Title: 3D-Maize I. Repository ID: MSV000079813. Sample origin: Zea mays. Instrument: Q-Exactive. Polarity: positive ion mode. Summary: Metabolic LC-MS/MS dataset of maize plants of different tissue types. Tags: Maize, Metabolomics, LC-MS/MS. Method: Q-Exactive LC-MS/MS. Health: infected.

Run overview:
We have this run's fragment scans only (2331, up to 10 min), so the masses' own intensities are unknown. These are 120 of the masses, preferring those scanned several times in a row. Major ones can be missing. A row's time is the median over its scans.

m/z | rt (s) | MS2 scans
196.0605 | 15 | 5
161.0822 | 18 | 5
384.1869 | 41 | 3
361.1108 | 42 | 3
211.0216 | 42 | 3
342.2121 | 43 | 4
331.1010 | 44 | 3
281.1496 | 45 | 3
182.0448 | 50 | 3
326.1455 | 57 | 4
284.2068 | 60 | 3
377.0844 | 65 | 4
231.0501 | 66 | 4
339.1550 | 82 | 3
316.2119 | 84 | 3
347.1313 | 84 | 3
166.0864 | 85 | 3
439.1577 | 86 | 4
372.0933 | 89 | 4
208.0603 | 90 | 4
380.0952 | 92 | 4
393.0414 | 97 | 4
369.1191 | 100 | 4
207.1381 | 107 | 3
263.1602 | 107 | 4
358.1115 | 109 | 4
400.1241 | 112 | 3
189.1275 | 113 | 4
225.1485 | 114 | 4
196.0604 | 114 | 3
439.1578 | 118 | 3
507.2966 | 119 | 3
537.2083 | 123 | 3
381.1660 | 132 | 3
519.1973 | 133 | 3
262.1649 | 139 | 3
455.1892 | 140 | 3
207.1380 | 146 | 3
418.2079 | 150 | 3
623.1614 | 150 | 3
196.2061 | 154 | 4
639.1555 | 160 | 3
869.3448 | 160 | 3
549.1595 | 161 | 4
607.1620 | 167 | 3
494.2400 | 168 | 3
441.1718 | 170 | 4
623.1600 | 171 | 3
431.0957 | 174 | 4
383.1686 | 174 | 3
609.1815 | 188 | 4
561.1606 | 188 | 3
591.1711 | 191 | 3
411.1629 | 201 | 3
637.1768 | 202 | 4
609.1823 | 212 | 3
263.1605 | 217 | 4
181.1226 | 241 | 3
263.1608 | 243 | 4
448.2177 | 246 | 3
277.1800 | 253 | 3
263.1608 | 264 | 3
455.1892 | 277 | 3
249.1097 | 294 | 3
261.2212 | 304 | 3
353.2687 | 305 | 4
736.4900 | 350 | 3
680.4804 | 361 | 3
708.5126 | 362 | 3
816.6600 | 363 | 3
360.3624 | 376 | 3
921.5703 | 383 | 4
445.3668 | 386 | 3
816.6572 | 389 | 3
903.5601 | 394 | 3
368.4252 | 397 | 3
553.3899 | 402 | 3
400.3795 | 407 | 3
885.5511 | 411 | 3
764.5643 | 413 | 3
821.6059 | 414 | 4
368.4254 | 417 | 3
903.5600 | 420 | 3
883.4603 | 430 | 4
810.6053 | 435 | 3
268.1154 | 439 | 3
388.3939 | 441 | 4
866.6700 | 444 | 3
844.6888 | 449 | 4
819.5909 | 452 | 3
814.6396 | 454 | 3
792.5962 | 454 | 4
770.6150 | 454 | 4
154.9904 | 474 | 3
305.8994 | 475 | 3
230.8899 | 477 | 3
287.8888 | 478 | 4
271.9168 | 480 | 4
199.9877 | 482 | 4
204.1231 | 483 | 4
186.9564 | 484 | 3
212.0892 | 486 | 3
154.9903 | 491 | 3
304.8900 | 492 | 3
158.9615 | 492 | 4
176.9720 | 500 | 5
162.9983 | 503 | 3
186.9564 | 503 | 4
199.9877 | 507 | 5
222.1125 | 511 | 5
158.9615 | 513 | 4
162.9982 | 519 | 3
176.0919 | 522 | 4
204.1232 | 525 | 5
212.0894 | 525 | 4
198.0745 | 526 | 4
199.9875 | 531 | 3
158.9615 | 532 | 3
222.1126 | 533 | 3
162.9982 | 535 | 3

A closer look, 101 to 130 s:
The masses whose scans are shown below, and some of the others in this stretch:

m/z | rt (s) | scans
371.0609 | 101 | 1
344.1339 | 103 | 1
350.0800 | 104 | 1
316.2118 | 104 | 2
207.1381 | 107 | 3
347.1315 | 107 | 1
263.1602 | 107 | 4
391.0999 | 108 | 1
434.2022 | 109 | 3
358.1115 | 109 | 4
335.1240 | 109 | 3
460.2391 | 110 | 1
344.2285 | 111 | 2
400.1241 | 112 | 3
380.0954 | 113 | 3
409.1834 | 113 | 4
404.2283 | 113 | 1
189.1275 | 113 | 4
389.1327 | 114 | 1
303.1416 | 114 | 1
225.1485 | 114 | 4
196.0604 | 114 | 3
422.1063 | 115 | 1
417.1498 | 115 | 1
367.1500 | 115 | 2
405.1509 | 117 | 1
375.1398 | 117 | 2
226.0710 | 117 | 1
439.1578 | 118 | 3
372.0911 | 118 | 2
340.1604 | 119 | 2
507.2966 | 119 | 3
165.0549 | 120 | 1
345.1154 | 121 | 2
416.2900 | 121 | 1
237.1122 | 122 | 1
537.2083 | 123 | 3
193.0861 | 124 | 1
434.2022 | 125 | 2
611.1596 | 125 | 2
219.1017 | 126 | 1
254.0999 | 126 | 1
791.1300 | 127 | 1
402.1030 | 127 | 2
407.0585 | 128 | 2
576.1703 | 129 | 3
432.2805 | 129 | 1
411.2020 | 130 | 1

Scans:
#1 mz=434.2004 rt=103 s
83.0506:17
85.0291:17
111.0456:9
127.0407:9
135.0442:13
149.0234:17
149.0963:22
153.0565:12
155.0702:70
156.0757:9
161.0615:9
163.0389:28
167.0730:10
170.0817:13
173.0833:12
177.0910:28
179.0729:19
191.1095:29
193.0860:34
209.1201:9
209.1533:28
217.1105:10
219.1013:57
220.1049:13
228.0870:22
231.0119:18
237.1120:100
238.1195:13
Assigned ions: 237.1120 C13H17O4+, 155.0702 C8H11O3+. Composition C19H32NO10+; not identified further. (p = 0.95)

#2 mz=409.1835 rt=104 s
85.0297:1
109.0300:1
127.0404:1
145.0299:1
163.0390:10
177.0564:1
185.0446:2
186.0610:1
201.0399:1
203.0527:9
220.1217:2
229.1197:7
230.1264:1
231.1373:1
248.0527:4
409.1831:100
C19H30NaO8+; most likely C19H30O8 as [M+Na]+. No structure assigned. (p = 0.93)

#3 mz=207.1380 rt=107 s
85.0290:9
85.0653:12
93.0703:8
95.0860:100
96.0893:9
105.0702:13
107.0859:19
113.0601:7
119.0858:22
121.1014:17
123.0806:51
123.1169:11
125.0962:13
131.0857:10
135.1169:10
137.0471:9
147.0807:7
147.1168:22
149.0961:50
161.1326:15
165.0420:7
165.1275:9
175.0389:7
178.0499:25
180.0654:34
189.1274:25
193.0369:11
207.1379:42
Composition C13H19O2+; not identified further. (p = 1.00).
Possible structures for C13H18O2 [M+H]+ (probability):
4-Oxo-b-ionone, CC(=O)C=CC1=C(C)C(=O)CCC1(C)C: 0.08
3,5,5-trimethyl-4-[(E)-3-oxobut-1-enyl]cyclohex-2-en-1-one, CC(=O)C=CC1C(C)=CC(=O)CC1(C)C: 0.05
other: 0.87

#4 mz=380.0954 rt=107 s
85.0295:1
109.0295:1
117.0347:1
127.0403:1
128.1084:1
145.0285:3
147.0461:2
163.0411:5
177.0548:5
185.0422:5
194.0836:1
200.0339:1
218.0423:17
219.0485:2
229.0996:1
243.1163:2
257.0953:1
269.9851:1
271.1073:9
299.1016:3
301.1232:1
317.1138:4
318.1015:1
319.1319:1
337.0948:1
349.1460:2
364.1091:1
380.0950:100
C15H19NNaO9+; most likely C15H19NO9 as [M+Na]+. No structure assigned. (p = 0.95)

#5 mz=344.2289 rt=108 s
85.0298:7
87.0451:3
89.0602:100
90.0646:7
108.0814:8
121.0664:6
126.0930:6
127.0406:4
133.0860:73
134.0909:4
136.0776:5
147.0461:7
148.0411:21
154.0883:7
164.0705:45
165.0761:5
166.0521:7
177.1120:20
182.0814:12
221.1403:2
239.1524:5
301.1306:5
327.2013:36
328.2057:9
Composition C14H34NO8+; not identified further. (p = 1.00) Likely class: Organooxygen compounds.

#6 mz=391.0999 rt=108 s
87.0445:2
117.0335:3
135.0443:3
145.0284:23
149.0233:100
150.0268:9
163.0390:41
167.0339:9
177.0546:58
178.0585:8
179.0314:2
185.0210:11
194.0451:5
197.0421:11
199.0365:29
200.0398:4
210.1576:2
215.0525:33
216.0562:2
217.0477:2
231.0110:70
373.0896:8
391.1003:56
Assigned ions: 231.0110 C6H8NaO8+, 177.0546 C10H9O3+, 163.0390 C9H7O3+, 149.0233 C8H5O3+. [M+Na]+ of C17H20O9: 3-O-Feruloylquinic acid, COc1cc(C=CC(=O)OC2CC(O)(C(=O)O)CC(O)C2O)ccc1O, or an isomer much like it. (p = 1.00). Likely class: Organooxygen compounds.
Possible structures for C17H20O9 [M+Na]+ (probability):
3-O-Feruloylquinic acid, COc1cc(C=CC(=O)OC2CC(O)(C(=O)O)CC(O)C2O)ccc1O: 0.36
4-Feruloylquinic acid, COc1cc(C=CC(=O)OC2C(O)CC(O)(C(=O)O)CC2O)ccc1O: 0.09
COc1ccc(C=CC(=O)OC2C(O)CC(O)(C(=O)O)CC2O)cc1O: 0.04
COc1ccc(C=CC(=O)OC2CC(O)(C(=O)O)CC(O)C2O)cc1O: 0.03
other: 0.48

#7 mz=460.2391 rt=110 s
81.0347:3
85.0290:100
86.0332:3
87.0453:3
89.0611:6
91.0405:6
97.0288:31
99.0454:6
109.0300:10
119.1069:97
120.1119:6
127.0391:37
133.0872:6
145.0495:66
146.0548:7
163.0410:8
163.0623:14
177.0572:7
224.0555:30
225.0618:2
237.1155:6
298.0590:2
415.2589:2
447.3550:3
Composition C18H38NO12+; not identified further. (p = 1.00) Likely class: Organooxygen compounds.

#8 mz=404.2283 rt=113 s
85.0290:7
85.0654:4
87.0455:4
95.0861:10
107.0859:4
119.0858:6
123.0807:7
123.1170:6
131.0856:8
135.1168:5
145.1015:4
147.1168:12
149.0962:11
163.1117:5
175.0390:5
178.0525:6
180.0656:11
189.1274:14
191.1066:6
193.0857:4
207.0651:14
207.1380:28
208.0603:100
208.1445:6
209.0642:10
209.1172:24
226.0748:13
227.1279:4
Appears at about the same time as scan 2, and together they fit one molecule, C19H30O8, as [M+Na]+ there and [M+NH4]+ here. The ion is then C19H34NO8+.

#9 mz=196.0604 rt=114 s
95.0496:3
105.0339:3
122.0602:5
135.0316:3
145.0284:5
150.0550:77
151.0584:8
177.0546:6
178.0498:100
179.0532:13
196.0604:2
Fragments: 178.0498 C9H8NO3+, 150.0550 C8H8NO2+, 122.0602 C7H8NO+. Composition C9H10NO4+; not identified further. Possibly formed in the source. (p = 1.00)

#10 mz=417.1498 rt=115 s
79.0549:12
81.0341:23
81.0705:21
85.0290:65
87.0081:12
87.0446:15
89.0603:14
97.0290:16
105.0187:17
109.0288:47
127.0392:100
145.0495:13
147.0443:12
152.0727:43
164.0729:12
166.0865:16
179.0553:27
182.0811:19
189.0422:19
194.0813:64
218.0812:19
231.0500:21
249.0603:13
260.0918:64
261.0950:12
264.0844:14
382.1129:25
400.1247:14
C17H25N2O10+; most likely C17H21NO10 as [M+NH4]+. No structure assigned. (p = 0.94).
Possible structures for C17H21NO10 [M+NH4]+ (probability):
O=C(O)CC(=O)OCC1OC(N2C(=O)C3CC=CCC3C2=O)C(O)C(O)C1O (in silico): 0.12
other: 0.88

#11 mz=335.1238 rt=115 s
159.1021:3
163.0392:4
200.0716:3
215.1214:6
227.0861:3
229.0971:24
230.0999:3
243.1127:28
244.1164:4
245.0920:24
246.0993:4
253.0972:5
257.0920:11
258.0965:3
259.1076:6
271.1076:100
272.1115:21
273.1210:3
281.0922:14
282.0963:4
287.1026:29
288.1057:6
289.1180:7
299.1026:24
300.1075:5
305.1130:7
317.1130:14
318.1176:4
Peaks explained: 287.1026 C15H15N2O4+, 271.1076 C15H15N2O3+. Composition C16H19N2O6+; not identified further. (p = 0.99)

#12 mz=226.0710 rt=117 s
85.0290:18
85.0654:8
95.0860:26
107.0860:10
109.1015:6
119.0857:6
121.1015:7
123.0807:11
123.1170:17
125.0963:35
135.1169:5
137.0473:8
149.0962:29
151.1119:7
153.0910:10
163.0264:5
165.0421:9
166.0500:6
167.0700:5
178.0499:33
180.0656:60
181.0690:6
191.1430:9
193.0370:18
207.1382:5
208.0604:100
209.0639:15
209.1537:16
Fragment formulas: 208.0604 C10H10NO4+, 180.0656 C9H10NO3+, 178.0499 C9H8NO3+, 123.0807 C8H11O+, 95.0860 C7H11+, 85.0290 C4H5O2+. C10H12NO5+; most likely C10H11NO5 as [M+H]+. No structure assigned. (p = 0.96).
Possible structures for C10H11NO5 [M+H]+ (probability):
HM2BOA, COc1ccc2c(c1OC)OC(O)C(=O)N2: 0.35
COc1c(CO)ccc2c1OC(O)C(=O)N2: 0.06
7-amino-3-hydroxy-4,6-dimethoxy-3H-2-benzofuran-1-one, COc1cc(OC)c2c(c1N)C(=O)OC2O: 0.05
other: 0.54

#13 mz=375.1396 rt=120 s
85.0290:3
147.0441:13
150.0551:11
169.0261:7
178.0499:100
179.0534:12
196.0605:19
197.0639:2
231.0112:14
This mass peaks at the same time as that of scan 4, and the two masses fit one molecule, C15H19NO9, as [M+Na]+ there and [M+NH4]+ here. [M+NH4]+ of C15H19NO9; probably HMBOA + O-Hex, COc1ccc2c(c1)OC(OC1OC(CO)C(O)C(O)C1O)C(=O)N2 or a near isomer. (p = 0.70)

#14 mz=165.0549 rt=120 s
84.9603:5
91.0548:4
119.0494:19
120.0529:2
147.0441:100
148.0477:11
C9H8O3, seen as [M+H]+. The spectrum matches p-coumaric acid, C(=Cc1ccc(O)cc1)C(=O)O (MSI level 2). Belongs to Cinnamic acids and derivatives.

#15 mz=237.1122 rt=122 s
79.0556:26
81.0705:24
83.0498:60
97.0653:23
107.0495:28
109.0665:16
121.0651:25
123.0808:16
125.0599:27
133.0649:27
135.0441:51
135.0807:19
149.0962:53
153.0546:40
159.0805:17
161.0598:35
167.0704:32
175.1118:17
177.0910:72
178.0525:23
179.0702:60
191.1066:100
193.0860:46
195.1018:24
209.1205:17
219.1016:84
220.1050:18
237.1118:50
Fragments: 219.1016 C13H15O3+, 191.1066 C12H15O2+, 177.0910 C11H13O2+. Composition C13H17O4+; not identified further. (p = 1.00)

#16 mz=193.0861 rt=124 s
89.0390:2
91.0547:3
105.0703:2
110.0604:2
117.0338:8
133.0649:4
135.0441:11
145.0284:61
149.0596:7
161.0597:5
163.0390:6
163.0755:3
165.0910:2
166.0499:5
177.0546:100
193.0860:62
Composition C11H13O3+; not identified further. (p = 1.00)

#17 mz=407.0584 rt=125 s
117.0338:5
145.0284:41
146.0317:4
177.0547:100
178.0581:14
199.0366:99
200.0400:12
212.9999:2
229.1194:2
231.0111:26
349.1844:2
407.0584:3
C16H16NaO11+; most likely C16H16O11 as [M+Na]+. No structure assigned. (p = 0.99).
Possible structures for C16H16O11 [M+Na]+ (probability):
2-Feruloylhydroxycitric acid, COc1cc(C=CC(=O)OC(C(=O)O)C(O)(CC(=O)O)C(=O)O)ccc1O: 0.45
other: 0.55

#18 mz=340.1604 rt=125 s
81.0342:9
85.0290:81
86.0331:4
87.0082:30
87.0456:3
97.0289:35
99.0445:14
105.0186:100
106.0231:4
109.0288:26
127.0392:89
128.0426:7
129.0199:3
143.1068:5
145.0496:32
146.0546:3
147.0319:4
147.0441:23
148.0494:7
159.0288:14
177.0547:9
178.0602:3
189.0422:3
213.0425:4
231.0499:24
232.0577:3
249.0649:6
C13H26NO9+; most likely C13H22O9 as [M+NH4]+. No structure assigned. (p = 0.97).
Possible structures for C13H22O9 [M+NH4]+ (probability):
CCCCOC1OC(COC(=O)CC(=O)O)C(O)C(O)C1O (in silico): 0.11
CC(C)COC1OC(COC(=O)CC(=O)O)C(O)C(O)C1O (in silico): 0.03
other: 0.86

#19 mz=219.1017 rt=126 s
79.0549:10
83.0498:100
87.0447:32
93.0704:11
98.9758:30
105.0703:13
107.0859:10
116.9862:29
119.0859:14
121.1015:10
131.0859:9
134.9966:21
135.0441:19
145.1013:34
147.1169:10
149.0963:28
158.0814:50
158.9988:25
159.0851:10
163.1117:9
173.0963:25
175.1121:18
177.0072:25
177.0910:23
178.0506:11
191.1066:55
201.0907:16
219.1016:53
Composition C13H15O3+; not identified further. (p = 0.99).
Possible structures for C13H16O4 [M+H-H2O]+ (probability):
CC1(C)CC(=O)C2=C(C1)OC1(C)OC(=O)CC21: 0.10
CC1(C)CC(=O)C2=C(C1)OC1OC(=O)CC21C: 0.10
Waol A FD-211, CC=CC1OC2C(=CC1O)C(=O)OC2C=CC: 0.03
other: 0.77

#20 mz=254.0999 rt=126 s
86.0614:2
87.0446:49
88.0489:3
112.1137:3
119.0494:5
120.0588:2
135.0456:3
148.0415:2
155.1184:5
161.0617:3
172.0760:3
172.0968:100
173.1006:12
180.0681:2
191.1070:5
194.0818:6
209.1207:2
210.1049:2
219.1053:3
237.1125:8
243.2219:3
C10H17NNaO5+; most likely C10H17NO5 as [M+Na]+. No structure assigned. (p = 0.91) Likely class: Carboxylic acids and derivatives. Another ion of the same compound would help confirm this.

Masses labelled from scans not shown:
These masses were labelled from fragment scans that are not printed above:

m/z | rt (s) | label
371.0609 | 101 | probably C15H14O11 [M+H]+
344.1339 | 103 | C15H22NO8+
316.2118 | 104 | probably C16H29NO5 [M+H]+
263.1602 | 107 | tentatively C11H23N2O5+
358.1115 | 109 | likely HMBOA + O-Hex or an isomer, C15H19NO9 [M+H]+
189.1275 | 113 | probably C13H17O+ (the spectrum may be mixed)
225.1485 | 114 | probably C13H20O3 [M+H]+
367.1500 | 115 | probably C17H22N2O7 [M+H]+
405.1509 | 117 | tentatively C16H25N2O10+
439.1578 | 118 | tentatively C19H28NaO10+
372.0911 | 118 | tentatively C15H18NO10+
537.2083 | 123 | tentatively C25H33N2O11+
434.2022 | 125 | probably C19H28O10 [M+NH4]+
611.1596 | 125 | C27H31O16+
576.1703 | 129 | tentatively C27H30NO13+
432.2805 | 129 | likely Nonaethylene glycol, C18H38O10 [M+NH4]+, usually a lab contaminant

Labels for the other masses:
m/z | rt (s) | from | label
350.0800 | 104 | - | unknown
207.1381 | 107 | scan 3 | C13H19O2+
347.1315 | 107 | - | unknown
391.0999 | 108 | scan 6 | 3-O-Feruloylquinic acid or an isomer, C17H20O9 [M+Na]+
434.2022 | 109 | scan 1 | C19H32NO10+
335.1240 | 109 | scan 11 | C16H19N2O6+
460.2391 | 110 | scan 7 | C18H38NO12+
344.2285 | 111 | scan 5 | C14H34NO8+
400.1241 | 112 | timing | probably [M+H]+ of the molecule that gives 417.1498 (C17H21NO10)
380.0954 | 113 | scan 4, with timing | probably [M+Na]+ of the molecule that gives 375.1398 (likely HMBOA + O-Hex or an isomer)
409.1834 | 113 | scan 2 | probably C19H30O8 [M+Na]+
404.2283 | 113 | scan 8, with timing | probably [M+NH4]+ of the molecule that gives 409.1834 (C19H30O8)
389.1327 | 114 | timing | probably [M+Na]+ of the molecule that gives 367.1500 (C17H22N2O7)
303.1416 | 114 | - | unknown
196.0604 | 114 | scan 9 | C9H10NO4+
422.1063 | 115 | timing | probably [M+Na]+ of the molecule that gives 417.1498 (C17H21NO10)
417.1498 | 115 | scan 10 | probably C17H21NO10 [M+NH4]+
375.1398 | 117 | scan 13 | likely HMBOA + O-Hex or an isomer, C15H19NO9 [M+NH4]+
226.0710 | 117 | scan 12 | probably C10H11NO5 [M+H]+
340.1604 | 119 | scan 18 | probably C13H22O9 [M+NH4]+
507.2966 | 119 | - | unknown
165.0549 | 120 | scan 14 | putatively p-coumaric acid, C9H8O3 [M+H]+
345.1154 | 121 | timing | probably [M+Na]+ of the molecule that gives 340.1604 (C13H22O9)
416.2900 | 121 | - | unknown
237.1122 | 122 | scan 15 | C13H17O4+
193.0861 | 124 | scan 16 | C11H13O3+
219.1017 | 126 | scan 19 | C13H15O3+
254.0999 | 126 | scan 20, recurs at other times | probably C10H17NO5 [M+Na]+ (perhaps background, or a peak's tail)
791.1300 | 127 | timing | probably [2M+Na]+ of the molecule that gives 407.0585 (C16H16O11)
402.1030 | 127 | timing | probably [M+NH4]+ of the molecule that gives 407.0585 (C16H16O11)
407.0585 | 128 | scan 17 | probably C16H16O11 [M+Na]+
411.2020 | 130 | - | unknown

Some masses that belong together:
- At 113 s, 2 masses probably come from one molecule, C19H30O8: 409.1834 [M+Na]+ and 404.2283 [M+NH4]+.
- At 115 s, 3 masses probably come from one molecule, C17H21NO10: 417.1498 [M+NH4]+, 400.1241 [M+H]+ and 422.1063 [M+Na]+.
- At 115 s, 2 masses probably come from one molecule, C17H22N2O7: 367.1500 [M+H]+ and 389.1327 [M+Na]+.
- At 117 s, 2 masses probably come from one molecule, likely HMBOA + O-Hex or an isomer (C15H19NO9): 375.1398 [M+NH4]+ and 380.0954 [M+Na]+.
- At 119 s, 2 masses probably come from one molecule, C13H22O9: 340.1604 [M+NH4]+ and 345.1154 [M+Na]+.
- At 128 s, 3 masses probably come from one molecule, C16H16O11: 407.0585 [M+Na]+, 402.1030 [M+NH4]+ and 791.1300 [2M+Na]+.